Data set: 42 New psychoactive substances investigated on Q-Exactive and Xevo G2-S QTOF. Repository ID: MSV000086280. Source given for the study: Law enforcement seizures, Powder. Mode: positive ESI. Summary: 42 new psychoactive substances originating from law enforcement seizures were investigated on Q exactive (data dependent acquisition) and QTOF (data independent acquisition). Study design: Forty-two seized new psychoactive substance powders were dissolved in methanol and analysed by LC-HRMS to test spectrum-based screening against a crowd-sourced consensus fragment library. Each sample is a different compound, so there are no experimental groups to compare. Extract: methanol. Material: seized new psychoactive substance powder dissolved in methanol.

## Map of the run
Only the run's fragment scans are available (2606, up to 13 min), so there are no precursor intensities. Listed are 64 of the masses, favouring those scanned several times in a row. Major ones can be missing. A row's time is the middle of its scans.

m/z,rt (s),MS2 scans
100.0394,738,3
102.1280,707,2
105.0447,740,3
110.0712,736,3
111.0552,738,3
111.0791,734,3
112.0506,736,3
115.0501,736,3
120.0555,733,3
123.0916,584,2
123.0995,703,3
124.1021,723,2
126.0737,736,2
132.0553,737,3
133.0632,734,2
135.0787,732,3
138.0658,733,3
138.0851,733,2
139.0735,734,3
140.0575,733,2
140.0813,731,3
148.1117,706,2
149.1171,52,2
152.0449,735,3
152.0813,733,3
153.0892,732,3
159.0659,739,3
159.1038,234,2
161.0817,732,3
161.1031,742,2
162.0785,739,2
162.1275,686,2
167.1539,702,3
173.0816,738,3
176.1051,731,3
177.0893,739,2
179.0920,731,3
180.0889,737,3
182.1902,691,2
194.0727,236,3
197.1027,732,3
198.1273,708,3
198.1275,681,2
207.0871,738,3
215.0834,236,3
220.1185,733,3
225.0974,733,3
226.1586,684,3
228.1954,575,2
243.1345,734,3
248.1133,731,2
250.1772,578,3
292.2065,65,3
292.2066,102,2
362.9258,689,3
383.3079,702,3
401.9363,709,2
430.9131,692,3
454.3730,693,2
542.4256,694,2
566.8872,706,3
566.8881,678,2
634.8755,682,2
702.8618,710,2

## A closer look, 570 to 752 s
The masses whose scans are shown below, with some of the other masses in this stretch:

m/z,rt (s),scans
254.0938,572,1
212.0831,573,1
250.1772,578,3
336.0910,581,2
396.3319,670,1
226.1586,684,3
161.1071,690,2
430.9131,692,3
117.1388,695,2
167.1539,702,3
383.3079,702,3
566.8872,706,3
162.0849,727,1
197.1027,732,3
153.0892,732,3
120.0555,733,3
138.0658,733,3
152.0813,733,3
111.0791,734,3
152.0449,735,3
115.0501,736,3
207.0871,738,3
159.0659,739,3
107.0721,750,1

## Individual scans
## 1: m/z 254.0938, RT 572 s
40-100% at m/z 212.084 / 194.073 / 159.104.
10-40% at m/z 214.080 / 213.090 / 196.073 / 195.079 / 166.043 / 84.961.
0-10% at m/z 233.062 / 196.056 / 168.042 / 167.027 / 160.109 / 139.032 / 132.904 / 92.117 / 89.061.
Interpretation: Neutral losses: C2H2O to 212.084, C2H4O2 to 194.073. Formula candidates: C13H17ClNO2+, score 0.41.

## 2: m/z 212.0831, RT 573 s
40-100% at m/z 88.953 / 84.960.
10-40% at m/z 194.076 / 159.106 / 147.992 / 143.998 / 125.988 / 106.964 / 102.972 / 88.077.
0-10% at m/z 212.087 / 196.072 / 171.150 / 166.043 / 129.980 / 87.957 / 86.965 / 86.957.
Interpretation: C11H15ClNO+; most likely C11H14ClNO as [M+H]+. No structure assigned. Some main peaks are unassigned, so the spectrum may be mixed.

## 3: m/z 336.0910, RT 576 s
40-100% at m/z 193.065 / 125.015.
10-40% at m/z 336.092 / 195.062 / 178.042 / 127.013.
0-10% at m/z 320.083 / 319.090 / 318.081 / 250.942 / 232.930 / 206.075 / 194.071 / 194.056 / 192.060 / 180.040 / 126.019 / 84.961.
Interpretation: Formula candidates: C15H16FN3O3P+, score 0.37.

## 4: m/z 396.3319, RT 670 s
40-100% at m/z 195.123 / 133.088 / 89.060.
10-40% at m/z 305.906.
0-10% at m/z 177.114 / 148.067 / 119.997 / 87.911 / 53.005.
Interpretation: C20H46NO6+; most likely C20H42O6 as [M+NH4]+. No structure assigned.
Peaks:
m/z 89.060 C4H9O2+
m/z 133.088 C6H13O3+
m/z 177.114 C8H17O4+
m/z 195.123 C8H19O5+
Possible structures for C20H42O6 [M+NH4]+ (probability):
OCCCCCCCCCCCCOCCOCCOCCOCCO 11%
CCCCCCCCCCCC(O)OCCOCCOCCOCCO (in silico) 3%
none of these 86%

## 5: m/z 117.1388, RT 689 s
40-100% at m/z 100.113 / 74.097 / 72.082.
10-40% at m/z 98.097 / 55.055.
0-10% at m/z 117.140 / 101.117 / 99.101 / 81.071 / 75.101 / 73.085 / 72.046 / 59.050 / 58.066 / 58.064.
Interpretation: C6H17N2+; most likely C6H16N2 as [M+H]+. No structure assigned. Likely class: Organonitrogen compounds.
Peaks:
m/z 55.055 C4H7+
m/z 58.066 C3H8N+ (loss of C3H9N)
m/z 72.082 C4H10N+ (loss of C2H7N)
m/z 74.097 C4H12N+ (loss of C2H5N)
m/z 100.113 C6H14N+ (loss of NH3)
m/z 117.140 C6H17N2+ (precursor)
Possible structures for C6H16N2 [M+H]+ (probability):
N',N'-diethylethane-1,2-diamine, CCN(CC)CCN 13%
none of these 87%

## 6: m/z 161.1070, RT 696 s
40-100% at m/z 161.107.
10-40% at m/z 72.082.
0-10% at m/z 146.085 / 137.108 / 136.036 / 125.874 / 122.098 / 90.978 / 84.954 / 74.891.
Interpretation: Ion formula probably C10H13N2+.
Peaks:
m/z 72.082 C4H10N+ (loss of C6H3N)
m/z 122.098 C8H12N+ (loss of C2HN)
m/z 161.107 C10H13N2+ (precursor)

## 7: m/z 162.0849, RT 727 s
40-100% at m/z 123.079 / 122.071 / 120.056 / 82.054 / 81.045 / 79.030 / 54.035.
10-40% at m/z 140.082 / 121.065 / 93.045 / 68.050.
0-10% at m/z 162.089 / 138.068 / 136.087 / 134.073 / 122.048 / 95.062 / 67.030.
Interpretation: Unknown.

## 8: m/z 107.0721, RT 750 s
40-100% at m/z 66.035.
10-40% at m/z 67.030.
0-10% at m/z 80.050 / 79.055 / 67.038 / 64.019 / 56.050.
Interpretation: Low-mass fragments fit 66.035 C4H4N+.

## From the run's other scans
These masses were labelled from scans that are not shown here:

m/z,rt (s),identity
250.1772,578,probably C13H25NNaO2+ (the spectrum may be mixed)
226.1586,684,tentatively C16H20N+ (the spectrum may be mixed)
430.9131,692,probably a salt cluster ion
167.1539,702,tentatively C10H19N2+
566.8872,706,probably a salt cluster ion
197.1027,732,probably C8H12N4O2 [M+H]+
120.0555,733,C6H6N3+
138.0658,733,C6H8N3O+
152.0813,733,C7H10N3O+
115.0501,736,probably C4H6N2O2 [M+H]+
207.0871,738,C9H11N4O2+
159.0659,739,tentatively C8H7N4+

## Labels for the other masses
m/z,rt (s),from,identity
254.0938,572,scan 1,unlabelled
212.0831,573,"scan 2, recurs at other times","probably C11H14ClNO [M+H]+ (the spectrum may be mixed) (perhaps background, or a peak's tail)"
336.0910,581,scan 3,unlabelled
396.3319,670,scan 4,probably C20H42O6 [M+NH4]+
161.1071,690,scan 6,tentatively C10H13N2+
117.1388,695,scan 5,probably C6H16N2 [M+H]+
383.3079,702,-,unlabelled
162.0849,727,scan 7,unlabelled
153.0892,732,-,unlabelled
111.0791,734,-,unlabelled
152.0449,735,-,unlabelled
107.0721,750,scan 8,unlabelled